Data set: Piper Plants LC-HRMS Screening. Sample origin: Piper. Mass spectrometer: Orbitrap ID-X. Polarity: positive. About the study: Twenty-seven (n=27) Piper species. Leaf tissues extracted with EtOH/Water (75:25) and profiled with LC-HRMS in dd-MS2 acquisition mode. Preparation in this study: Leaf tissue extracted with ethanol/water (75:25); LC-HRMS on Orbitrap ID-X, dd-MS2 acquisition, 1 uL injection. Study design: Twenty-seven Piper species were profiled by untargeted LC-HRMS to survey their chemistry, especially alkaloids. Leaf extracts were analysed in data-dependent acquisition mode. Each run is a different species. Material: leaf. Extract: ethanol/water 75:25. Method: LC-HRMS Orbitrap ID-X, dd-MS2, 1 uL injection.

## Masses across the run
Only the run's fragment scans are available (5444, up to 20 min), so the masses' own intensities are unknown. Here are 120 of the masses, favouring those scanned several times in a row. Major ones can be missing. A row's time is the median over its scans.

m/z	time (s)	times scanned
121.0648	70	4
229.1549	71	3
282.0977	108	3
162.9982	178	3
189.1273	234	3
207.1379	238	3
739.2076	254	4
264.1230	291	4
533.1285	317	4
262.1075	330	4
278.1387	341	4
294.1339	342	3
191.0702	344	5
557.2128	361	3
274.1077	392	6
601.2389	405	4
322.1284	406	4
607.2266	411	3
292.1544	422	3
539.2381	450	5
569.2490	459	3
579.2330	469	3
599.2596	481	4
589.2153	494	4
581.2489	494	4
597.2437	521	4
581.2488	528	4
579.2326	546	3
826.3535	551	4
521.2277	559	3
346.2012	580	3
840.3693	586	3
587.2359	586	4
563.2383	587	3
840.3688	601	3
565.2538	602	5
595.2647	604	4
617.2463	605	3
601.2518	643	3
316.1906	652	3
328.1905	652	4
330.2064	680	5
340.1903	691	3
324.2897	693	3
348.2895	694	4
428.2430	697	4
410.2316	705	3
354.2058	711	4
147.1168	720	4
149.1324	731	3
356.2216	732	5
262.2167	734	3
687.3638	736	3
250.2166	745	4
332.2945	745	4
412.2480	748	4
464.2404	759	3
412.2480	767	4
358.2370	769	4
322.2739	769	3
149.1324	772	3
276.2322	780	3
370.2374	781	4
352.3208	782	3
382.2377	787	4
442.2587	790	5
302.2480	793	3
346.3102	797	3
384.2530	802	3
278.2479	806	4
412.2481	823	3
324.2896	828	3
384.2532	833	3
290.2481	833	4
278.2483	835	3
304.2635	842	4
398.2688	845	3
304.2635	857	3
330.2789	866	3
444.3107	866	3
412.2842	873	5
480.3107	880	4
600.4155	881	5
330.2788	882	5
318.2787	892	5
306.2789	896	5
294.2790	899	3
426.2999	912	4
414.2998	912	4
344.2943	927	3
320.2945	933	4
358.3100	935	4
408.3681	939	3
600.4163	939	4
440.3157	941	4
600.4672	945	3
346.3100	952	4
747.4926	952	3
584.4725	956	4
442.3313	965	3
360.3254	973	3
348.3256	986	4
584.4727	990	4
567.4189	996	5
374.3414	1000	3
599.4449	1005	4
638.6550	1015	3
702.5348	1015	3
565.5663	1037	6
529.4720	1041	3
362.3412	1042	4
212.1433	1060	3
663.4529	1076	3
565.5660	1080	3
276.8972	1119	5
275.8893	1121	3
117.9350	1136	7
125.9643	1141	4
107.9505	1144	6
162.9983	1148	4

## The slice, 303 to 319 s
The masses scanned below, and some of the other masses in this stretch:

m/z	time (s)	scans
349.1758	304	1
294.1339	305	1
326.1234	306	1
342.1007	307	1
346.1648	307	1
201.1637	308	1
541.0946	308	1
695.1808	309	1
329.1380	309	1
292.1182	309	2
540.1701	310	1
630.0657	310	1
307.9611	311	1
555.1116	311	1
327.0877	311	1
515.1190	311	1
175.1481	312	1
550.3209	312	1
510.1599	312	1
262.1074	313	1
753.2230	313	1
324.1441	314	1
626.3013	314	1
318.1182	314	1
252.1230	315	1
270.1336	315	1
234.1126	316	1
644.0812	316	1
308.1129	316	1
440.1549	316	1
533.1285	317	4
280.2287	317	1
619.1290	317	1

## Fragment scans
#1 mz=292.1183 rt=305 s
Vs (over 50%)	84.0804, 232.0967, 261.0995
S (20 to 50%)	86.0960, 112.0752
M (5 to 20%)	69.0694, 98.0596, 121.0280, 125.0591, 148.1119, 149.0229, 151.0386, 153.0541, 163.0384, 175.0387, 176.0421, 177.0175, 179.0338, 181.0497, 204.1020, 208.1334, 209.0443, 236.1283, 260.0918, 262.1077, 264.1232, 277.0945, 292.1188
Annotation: Tentative composition C15H18NO5+. Confidence 0.76.
Assigned peaks:
- 69.0694 = C5H9+
- 84.0804 = C5H10N+
- 86.0960 = C5H12N+
- 98.0596 = C5H8NO+ loss of C10H10O4
- 112.0752 = C6H10NO+ loss of C9H8O4
- 121.0280 = C7H5O2+ loss of C8H13NO3
- 125.0591 = C7H9O2+ loss of C8H9NO3
- 148.1119 = C10H14N+ loss of C5H4O5
- 149.0229 = C8H5O3+ loss of C7H13NO2
- 151.0386 = C8H7O3+ loss of C7H11NO2
- 153.0541 = C8H9O3+ loss of C7H9NO2
- 163.0384 = C9H7O3+ loss of C6H11NO2
- 175.0387 = C10H7O3+ loss of C5H11NO2
- 177.0175 = C9H5O4+ loss of C6H13NO
- 179.0338 = C9H7O4+ loss of C6H11NO
- 181.0497 = C9H9O4+ loss of C6H9NO
- 204.1020 = C12H14NO2+ loss of C3H4O3
- 208.1334 = C12H18NO2+ loss of C3O3
- 209.0443 = C10H9O5+ loss of C5H9N
- 232.0967 = C13H14NO3+ loss of C2H4O2
- 236.1283 = C13H18NO3+ loss of C2O2
- 260.0918 = C14H14NO4+ loss of CH4O
- 261.0995 = C14H15NO4+•
- 262.1077 = C14H16NO4+ loss of CH2O
- 264.1232 = C14H18NO4+ loss of CO
- 292.1188 = C15H18NO5+ precursor

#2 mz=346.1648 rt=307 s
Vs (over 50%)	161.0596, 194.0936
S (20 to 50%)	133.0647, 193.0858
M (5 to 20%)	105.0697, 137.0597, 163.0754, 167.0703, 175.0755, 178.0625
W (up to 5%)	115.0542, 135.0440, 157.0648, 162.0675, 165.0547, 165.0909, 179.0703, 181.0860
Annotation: Composition C19H24NO5+; not identified further. Confidence 0.98.
Assigned peaks:
- 105.0697 = C8H9+
- 133.0647 = C9H9O+
- 137.0597 = C8H9O2+
- 161.0596 = C10H9O2+ loss of C9H15NO3
- 163.0754 = C10H11O2+ loss of C9H13NO3
- 167.0703 = C9H11O3+ loss of C10H13NO2
- 175.0755 = C11H11O2+ loss of C8H13NO3
- 178.0625 = C10H10O3+•
- 193.0858 = C11H13O3+ loss of C8H11NO2
- 194.0936 = C11H14O3+•

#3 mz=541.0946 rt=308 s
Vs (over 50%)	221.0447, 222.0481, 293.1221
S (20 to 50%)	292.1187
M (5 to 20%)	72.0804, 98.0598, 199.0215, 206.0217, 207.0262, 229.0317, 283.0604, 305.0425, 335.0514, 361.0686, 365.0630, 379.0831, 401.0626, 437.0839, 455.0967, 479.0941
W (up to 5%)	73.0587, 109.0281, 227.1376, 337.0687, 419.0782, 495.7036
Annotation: Tentative composition C24H22NaO13+.

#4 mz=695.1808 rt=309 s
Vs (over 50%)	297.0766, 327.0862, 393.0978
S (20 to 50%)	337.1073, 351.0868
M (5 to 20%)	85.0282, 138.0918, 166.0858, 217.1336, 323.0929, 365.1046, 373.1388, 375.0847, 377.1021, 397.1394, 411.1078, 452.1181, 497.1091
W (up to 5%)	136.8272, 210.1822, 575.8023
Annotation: Ion C31H35O18+, likely [M+H]+ of C31H34O18; structure open.

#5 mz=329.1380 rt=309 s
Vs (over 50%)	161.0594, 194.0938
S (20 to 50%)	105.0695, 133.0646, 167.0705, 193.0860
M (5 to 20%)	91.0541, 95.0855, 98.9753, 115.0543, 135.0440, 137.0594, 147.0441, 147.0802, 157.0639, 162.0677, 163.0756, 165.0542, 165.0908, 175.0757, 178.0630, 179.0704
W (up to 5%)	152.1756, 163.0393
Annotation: Composition C19H21O5+; not identified further. Confidence 1.00.
Assigned peaks:
- 91.0541 = C7H7+
- 95.0855 = C7H11+
- 105.0695 = C8H9+
- 115.0543 = C9H7+
- 133.0646 = C9H9O+ loss of C10H12O4
- 135.0440 = C8H7O2+ loss of C11H14O3
- 137.0594 = C8H9O2+ loss of C11H12O3
- 147.0441 = C9H7O2+ loss of C10H14O3
- 147.0802 = C10H11O+ loss of C9H10O4
- 157.0639 = C11H9O+ loss of C8H12O4
- 161.0594 = C10H9O2+ loss of C9H12O3
- 163.0393 = C9H7O3+ loss of C10H14O2
- 163.0756 = C10H11O2+ loss of C9H10O3
- 165.0542 = C9H9O3+ loss of C10H12O2
- 165.0908 = C10H13O2+ loss of C9H8O3
- 167.0705 = C9H11O3+ loss of C10H10O2
- 175.0757 = C11H11O2+ loss of C8H10O3
- 178.0630 = C10H10O3+•
- 179.0704 = C10H11O3+ loss of C9H10O2
- 193.0860 = C11H13O3+ loss of C8H8O2
- 194.0938 = C11H14O3+•

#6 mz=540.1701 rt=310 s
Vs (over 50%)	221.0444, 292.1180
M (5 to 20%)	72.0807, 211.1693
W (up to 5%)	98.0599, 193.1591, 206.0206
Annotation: Composition C24H30NO13+; not identified further. Confidence 0.96.
Assigned peaks:
- 72.0807 = C4H10N+
- 211.1693 = C13H23O2+
- 221.0444 = C11H9O5+
- 292.1180 = C15H18NO5+

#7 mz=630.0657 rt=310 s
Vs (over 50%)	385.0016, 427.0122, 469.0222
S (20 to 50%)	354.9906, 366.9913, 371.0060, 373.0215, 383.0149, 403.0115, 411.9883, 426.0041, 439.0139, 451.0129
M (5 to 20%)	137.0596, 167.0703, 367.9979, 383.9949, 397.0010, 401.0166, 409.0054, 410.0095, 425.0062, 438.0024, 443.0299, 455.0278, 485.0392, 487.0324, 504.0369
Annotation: By mass alone: 167.0703 C9H11O3+, 137.0596 C8H9O2+.

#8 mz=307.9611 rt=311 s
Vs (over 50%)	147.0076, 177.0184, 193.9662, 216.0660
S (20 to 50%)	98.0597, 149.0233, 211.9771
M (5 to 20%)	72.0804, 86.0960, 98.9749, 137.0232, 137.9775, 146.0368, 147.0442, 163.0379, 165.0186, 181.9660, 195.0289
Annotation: By mass alone: 98.0597 C5H8NO+, 86.0960 C5H12N+, 72.0804 C4H10N+.

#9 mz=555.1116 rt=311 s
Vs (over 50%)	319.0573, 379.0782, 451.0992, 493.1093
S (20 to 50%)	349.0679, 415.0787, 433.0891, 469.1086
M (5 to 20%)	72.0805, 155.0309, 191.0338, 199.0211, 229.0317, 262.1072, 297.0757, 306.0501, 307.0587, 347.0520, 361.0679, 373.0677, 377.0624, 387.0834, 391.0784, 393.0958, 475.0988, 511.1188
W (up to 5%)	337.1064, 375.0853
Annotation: Tentative composition C25H24NaO13+. Confidence 0.82.
Assigned peaks:
- 155.0309 = C5H8NaO4+
- 191.0338 = C10H7O4+
- 199.0211 = C6H8NaO6+
- 229.0317 = C7H10NaO7+
- 297.0757 = C17H13O5+
- 306.0501 = C16H11NaO5+•
- 307.0587 = C18H11O5+
- 319.0573 = C17H12NaO5+
- 337.1064 = C20H17O5+
- 347.0520 = C18H12NaO6+
- 349.0679 = C18H14NaO6+
- 361.0679 = C19H14NaO6+ loss of C6H10O7
- 373.0677 = C20H14NaO6+ loss of C5H10O7
- 377.0624 = C19H14NaO7+ loss of C6H10O6
- 379.0782 = C19H16NaO7+ loss of C6H8O6
- 387.0834 = C21H16NaO6+ loss of C4H8O7
- 391.0784 = C20H16NaO7+ loss of C5H8O6
- 393.0958 = C22H17O7+ loss of C3H7NaO6
- 433.0891 = C22H18NaO8+ loss of C3H6O5
- 451.0992 = C22H20NaO9+ loss of C3H4O4
- 469.1086 = C22H22NaO10+ loss of C3H2O3
- 475.0988 = C24H20NaO9+ loss of CH4O4
- 493.1093 = C24H22NaO10+ loss of CH2O3
- 511.1188 = C24H24NaO11+ loss of CO2

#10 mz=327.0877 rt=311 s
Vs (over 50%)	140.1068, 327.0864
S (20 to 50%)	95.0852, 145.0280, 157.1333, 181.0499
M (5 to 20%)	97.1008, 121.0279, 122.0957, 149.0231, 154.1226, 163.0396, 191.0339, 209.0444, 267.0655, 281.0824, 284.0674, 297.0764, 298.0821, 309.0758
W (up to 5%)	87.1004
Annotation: Precursor loses CH2O to 297.0764, CH2O2 to 281.0824. By mass alone: 122.0957 C8H12N+, 97.1008 C7H13+, 95.0852 C7H11+.

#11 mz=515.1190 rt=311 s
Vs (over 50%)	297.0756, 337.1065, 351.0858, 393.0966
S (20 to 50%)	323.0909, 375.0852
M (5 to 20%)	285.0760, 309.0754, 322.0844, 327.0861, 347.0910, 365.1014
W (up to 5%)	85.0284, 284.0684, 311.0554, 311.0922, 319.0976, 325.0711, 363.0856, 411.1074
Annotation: Tentative composition C25H23O12+. Confidence 0.80.
Assigned peaks:
- 85.0284 = C4H5O2+
- 285.0760 = C16H13O5+
- 297.0756 = C17H13O5+
- 309.0754 = C18H13O5+
- 323.0909 = C19H15O5+ loss of C6H8O7
- 327.0861 = C18H15O6+ loss of C7H8O6
- 337.1065 = C20H17O5+ loss of C5H6O7
- 347.0910 = C21H15O5+ loss of C4H8O7
- 351.0858 = C20H15O6+ loss of C5H8O6
- 365.1014 = C21H17O6+ loss of C4H6O6
- 375.0852 = C22H15O6+ loss of C3H8O6
- 393.0966 = C22H17O7+ loss of C3H6O5

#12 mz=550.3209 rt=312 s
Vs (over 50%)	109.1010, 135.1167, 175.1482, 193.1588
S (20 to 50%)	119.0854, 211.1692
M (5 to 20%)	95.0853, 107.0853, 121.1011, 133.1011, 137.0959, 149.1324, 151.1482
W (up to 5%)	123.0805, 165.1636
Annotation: Ion C26H48NO11+, likely [M+NH4]+ of C26H44O11; structure open. Confidence 0.92. Class: Fatty Acyls.
Assigned peaks:
- 95.0853 = C7H11+
- 107.0853 = C8H11+
- 109.1010 = C8H13+
- 119.0854 = C9H11+
- 121.1011 = C9H13+
- 123.0805 = C8H11O+
- 133.1011 = C10H13+
- 135.1167 = C10H15+
- 137.0959 = C9H13O+
- 149.1324 = C11H17+
- 151.1482 = C11H19+
- 175.1482 = C13H19+
- 193.1588 = C13H21O+
- 211.1692 = C13H23O2+

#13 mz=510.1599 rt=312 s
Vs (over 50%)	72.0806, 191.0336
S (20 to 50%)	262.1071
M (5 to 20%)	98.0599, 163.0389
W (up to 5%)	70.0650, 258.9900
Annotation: Composition C23H28NO12+; not identified further. Confidence 0.96. Class: Cinnamic acids and derivatives.
Assigned peaks:
- 72.0806 = C4H10N+
- 98.0599 = C5H8NO+
- 163.0389 = C9H7O3+
- 191.0336 = C10H7O4+
- 262.1071 = C14H16NO4+

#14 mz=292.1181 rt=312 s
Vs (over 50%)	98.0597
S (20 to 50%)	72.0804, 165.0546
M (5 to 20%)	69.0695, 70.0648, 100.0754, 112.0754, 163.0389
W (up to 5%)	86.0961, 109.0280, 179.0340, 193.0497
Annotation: Composition C15H18NO5+; not identified further. Confidence 0.95.
Assigned peaks:
- 69.0695 = C5H9+
- 70.0648 = C4H8N+
- 72.0804 = C4H10N+
- 98.0597 = C5H8NO+ loss of C10H10O4
- 100.0754 = C5H10NO+ loss of C10H8O4
- 112.0754 = C6H10NO+ loss of C9H8O4
- 163.0389 = C9H7O3+ loss of C6H11NO2
- 165.0546 = C9H9O3+ loss of C6H9NO2
- 179.0340 = C9H7O4+ loss of C6H11NO

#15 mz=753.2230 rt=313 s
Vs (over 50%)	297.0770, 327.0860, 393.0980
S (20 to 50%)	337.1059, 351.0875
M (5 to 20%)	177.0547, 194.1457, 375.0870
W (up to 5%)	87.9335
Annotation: Composition C34H41O19+; not identified further.

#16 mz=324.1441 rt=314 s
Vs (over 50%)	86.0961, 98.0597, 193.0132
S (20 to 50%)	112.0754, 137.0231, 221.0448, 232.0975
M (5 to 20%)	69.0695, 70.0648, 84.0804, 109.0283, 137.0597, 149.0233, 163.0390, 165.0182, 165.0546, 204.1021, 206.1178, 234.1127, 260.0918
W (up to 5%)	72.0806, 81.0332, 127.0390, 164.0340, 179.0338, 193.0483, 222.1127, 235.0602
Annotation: Tentative composition C16H22NO6+. Confidence 0.83.
Assigned peaks:
- 69.0695 = C5H9+
- 70.0648 = C4H8N+
- 72.0806 = C4H10N+
- 84.0804 = C5H10N+
- 86.0961 = C5H12N+
- 98.0597 = C5H8NO+
- 109.0283 = C6H5O2+
- 112.0754 = C6H10NO+
- 137.0231 = C7H5O3+ loss of C9H17NO3
- 137.0597 = C8H9O2+ loss of C8H13NO4
- 149.0233 = C8H5O3+ loss of C8H17NO3
- 163.0390 = C9H7O3+ loss of C7H15NO3
- 165.0182 = C8H5O4+ loss of C8H17NO2
- 165.0546 = C9H9O3+ loss of C7H13NO3
- 179.0338 = C9H7O4+ loss of C7H15NO2
- 193.0132 = C9H5O5+ loss of C7H17NO
- 204.1021 = C12H14NO2+ loss of C4H8O4
- 206.1178 = C12H16NO2+ loss of C4H6O4
- 221.0448 = C11H9O5+ loss of C5H13NO
- 222.1127 = C12H16NO3+ loss of C4H6O3
- 234.1127 = C13H16NO3+ loss of C3H6O3
- 235.0602 = C12H11O5+ loss of C4H11NO
- 260.0918 = C14H14NO4+

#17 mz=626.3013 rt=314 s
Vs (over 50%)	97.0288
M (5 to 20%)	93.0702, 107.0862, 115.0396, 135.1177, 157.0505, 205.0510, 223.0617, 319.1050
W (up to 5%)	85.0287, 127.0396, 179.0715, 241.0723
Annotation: Ion C27H48NO15+, likely [M+NH4]+ of C27H44O15; structure open. Confidence 0.99. Class: Prenol lipids.
Assigned peaks:
- 85.0287 = C4H5O2+
- 93.0702 = C7H9+
- 97.0288 = C5H5O2+
- 107.0862 = C8H11+
- 115.0396 = C5H7O3+
- 127.0396 = C6H7O3+

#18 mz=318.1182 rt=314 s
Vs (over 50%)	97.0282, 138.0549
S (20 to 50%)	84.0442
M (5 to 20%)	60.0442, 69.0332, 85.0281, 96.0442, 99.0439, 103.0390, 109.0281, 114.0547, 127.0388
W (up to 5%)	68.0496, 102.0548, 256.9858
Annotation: Composition C13H20NO8+; not identified further. Confidence 0.99.
Assigned peaks:
- 60.0442 = C2H6NO+
- 68.0496 = C4H6N+
- 69.0332 = C4H5O+
- 84.0442 = C4H6NO+
- 85.0281 = C4H5O2+
- 96.0442 = C5H6NO+
- 97.0282 = C5H5O2+
- 99.0439 = C5H7O2+
- 103.0390 = C4H7O3+
- 109.0281 = C6H5O2+
- 114.0547 = C5H8NO2+
- 127.0388 = C6H7O3+ loss of C7H13NO5
- 138.0549 = C7H8NO2+ loss of C6H12O6

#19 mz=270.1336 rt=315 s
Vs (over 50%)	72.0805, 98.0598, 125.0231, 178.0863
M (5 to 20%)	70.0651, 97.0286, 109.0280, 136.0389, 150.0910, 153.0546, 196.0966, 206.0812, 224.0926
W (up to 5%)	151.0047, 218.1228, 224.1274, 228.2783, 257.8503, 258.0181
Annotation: Ion C13H20NO5+, likely [M+H]+ of C13H19NO5; structure open. Confidence 0.88.
Assigned peaks:
- 70.0651 = C4H8N+
- 72.0805 = C4H10N+ loss of C9H10O5
- 97.0286 = C5H5O2+ loss of C8H15NO3
- 98.0598 = C5H8NO+ loss of C8H12O4
- 109.0280 = C6H5O2+ loss of C7H15NO3
- 125.0231 = C6H5O3+ loss of C7H15NO2
- 136.0389 = C7H6NO2+ loss of C6H14O3
- 150.0910 = C9H12NO+ loss of C4H8O4
- 153.0546 = C8H9O3+ loss of C5H11NO2
- 178.0863 = C10H12NO2+ loss of C3H8O3
- 196.0966 = C10H14NO3+ loss of C3H6O2
- 206.0812 = C11H12NO3+
- 224.1274 = C12H18NO3+ loss of CH2O2

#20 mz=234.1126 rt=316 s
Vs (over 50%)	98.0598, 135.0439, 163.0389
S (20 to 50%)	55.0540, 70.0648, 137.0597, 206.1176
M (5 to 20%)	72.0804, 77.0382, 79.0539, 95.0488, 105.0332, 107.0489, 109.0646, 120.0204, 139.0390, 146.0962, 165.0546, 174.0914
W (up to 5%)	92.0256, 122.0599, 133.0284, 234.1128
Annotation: Level 3: related to the [M+H]+ ion of Piperlotine A, COc1ccc(C=CC(=O)N2CCCC2)cc1, with +O -CH2 (+1.9793 Da). Ion C13H16NO3+, neutral C13H15NO3. The link is tentative.
Assigned peaks:
- 55.0540 = C4H7+ loss of C9H9NO3
- 70.0648 = C4H8N+ loss of C9H8O3
- 72.0804 = C4H10N+ loss of C9H6O3
- 77.0382 = C6H5+ loss of C7H11NO3
- 79.0539 = C6H7+ loss of C7H9NO3
- 95.0488 = C6H7O+ loss of C7H9NO2
- 98.0598 = C5H8NO+ loss of C8H8O2
- 105.0332 = C7H5O+ loss of C6H11NO2
- 107.0489 = C7H7O+ loss of C6H9NO2
- 120.0204 = C7H4O2+•
- 135.0439 = C8H7O2+ loss of C5H9NO
- 163.0389 = C9H7O3+ loss of C4H9N
- 234.1128 = C13H16NO3+ precursor

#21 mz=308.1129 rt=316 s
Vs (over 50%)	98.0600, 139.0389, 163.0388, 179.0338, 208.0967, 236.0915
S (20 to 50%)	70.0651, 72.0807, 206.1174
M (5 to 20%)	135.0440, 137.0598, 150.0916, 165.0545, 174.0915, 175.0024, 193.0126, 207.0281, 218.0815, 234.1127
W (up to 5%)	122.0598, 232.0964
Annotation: Ion C15H18NO6+, likely [M+H]+ of C15H17NO6; structure open. Confidence 0.84.
Assigned peaks:
- 70.0651 = C4H8N+
- 72.0807 = C4H10N+
- 98.0600 = C5H8NO+
- 122.0598 = C7H8NO+ loss of C8H10O5
- 135.0440 = C8H7O2+ loss of C7H11NO4
- 137.0598 = C8H9O2+ loss of C7H9NO4
- 139.0389 = C7H7O3+ loss of C8H11NO3
- 150.0916 = C9H12NO+ loss of C6H6O5
- 163.0388 = C9H7O3+ loss of C6H11NO3
- 165.0545 = C9H9O3+ loss of C6H9NO3
- 174.0915 = C11H12NO+ loss of C4H6O5
- 179.0338 = C9H7O4+ loss of C6H11NO2
- 193.0126 = C9H5O5+ loss of C6H13NO
- 206.1174 = C12H16NO2+ loss of C3H2O4
- 207.0281 = C10H7O5+ loss of C5H11NO
- 208.0967 = C11H14NO3+ loss of C4H4O3
- 218.0815 = C12H12NO3+ loss of C3H6O3
- 234.1127 = C13H16NO3+ loss of C2H2O3
- 236.0915 = C12H14NO4+ loss of C3H4O2

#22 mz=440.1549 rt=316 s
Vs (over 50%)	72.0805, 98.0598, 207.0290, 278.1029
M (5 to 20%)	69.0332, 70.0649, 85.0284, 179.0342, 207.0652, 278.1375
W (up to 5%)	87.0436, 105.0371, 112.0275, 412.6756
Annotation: Tentative composition C20H26NO10+. Confidence 0.70.
Assigned peaks:
- 69.0332 = C4H5O+
- 70.0649 = C4H8N+
- 72.0805 = C4H10N+
- 85.0284 = C4H5O2+
- 87.0436 = C4H7O2+
- 98.0598 = C5H8NO+
- 179.0342 = C9H7O4+
- 207.0290 = C10H7O5+
- 207.0652 = C11H11O4+
- 278.1375 = C15H20NO4+ loss of C5H6O6

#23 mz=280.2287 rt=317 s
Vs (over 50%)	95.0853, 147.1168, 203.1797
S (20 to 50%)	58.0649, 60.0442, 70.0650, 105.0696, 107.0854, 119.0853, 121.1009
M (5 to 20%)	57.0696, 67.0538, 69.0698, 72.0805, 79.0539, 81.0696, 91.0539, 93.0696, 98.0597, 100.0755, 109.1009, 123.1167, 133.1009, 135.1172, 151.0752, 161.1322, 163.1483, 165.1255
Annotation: Ion C17H30NO2+, likely [M+H]+ of C17H29NO2; structure open. Confidence 0.77.
Assigned peaks:
- 57.0696 = C4H9+
- 58.0649 = C3H8N+
- 60.0442 = C2H6NO+
- 67.0538 = C5H7+
- 69.0698 = C5H9+
- 70.0650 = C4H8N+
- 72.0805 = C4H10N+
- 79.0539 = C6H7+
- 81.0696 = C6H9+ loss of C11H21NO2
- 91.0539 = C7H7+ loss of C10H23NO2
- 93.0696 = C7H9+ loss of C10H21NO2
- 95.0853 = C7H11+ loss of C10H19NO2
- 98.0597 = C5H8NO+ loss of C12H22O
- 100.0755 = C5H10NO+ loss of C12H20O
- 105.0696 = C8H9+ loss of C9H21NO2
- 107.0854 = C8H11+ loss of C9H19NO2
- 109.1009 = C8H13+ loss of C9H17NO2
- 119.0853 = C9H11+ loss of C8H19NO2
- 121.1009 = C9H13+ loss of C8H17NO2
- 123.1167 = C9H15+ loss of C8H15NO2
- 133.1009 = C10H13+ loss of C7H17NO2
- 135.1172 = C10H15+ loss of C7H15NO2
- 147.1168 = C11H15+ loss of C6H15NO2
- 151.0752 = C9H11O2+ loss of C8H19N
- 161.1322 = C12H17+ loss of C5H13NO2
- 163.1483 = C12H19+ loss of C5H11NO2
- 203.1797 = C15H23+ loss of C2H7NO2

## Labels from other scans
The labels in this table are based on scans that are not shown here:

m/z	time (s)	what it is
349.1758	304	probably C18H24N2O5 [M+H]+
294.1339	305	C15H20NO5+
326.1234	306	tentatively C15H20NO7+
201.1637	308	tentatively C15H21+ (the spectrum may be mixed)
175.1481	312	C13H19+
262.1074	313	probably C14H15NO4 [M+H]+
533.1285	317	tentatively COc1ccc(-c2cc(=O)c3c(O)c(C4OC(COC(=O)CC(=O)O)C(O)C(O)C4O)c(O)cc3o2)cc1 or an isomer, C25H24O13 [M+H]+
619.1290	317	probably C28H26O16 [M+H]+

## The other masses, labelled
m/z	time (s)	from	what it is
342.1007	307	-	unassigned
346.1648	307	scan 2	C19H24NO5+
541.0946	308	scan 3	tentatively C24H22NaO13+
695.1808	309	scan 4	probably C31H34O18 [M+H]+
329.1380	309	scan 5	C19H21O5+
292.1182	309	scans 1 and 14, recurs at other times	tentatively C15H18NO5+ (perhaps background, or a peak's tail)
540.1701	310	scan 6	C24H30NO13+
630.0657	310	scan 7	unassigned
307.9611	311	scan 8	unassigned
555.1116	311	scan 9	tentatively C25H24NaO13+
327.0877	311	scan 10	unassigned
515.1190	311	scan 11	tentatively C25H23O12+
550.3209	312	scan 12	probably C26H44O11 [M+NH4]+
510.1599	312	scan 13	C23H28NO12+
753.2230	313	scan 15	probably C34H41O19+
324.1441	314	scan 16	tentatively C16H22NO6+
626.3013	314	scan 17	probably C27H44O15 [M+NH4]+
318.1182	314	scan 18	C13H20NO8+
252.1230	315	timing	probably [M+H-H2O]+ of the molecule that gives 270.1336 (C13H19NO5)
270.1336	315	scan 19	probably C13H19NO5 [M+H]+
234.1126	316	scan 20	probably C13H15NO3 [M+H]+
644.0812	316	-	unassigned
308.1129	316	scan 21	probably C15H17NO6 [M+H]+
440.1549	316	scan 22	tentatively C20H26NO10+
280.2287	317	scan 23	probably C17H29NO2 [M+H]+

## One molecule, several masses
- At 315 s, 2 masses probably come from one molecule, C13H19NO5: 270.1336 [M+H]+ and 252.1230 [M+H-H2O]+.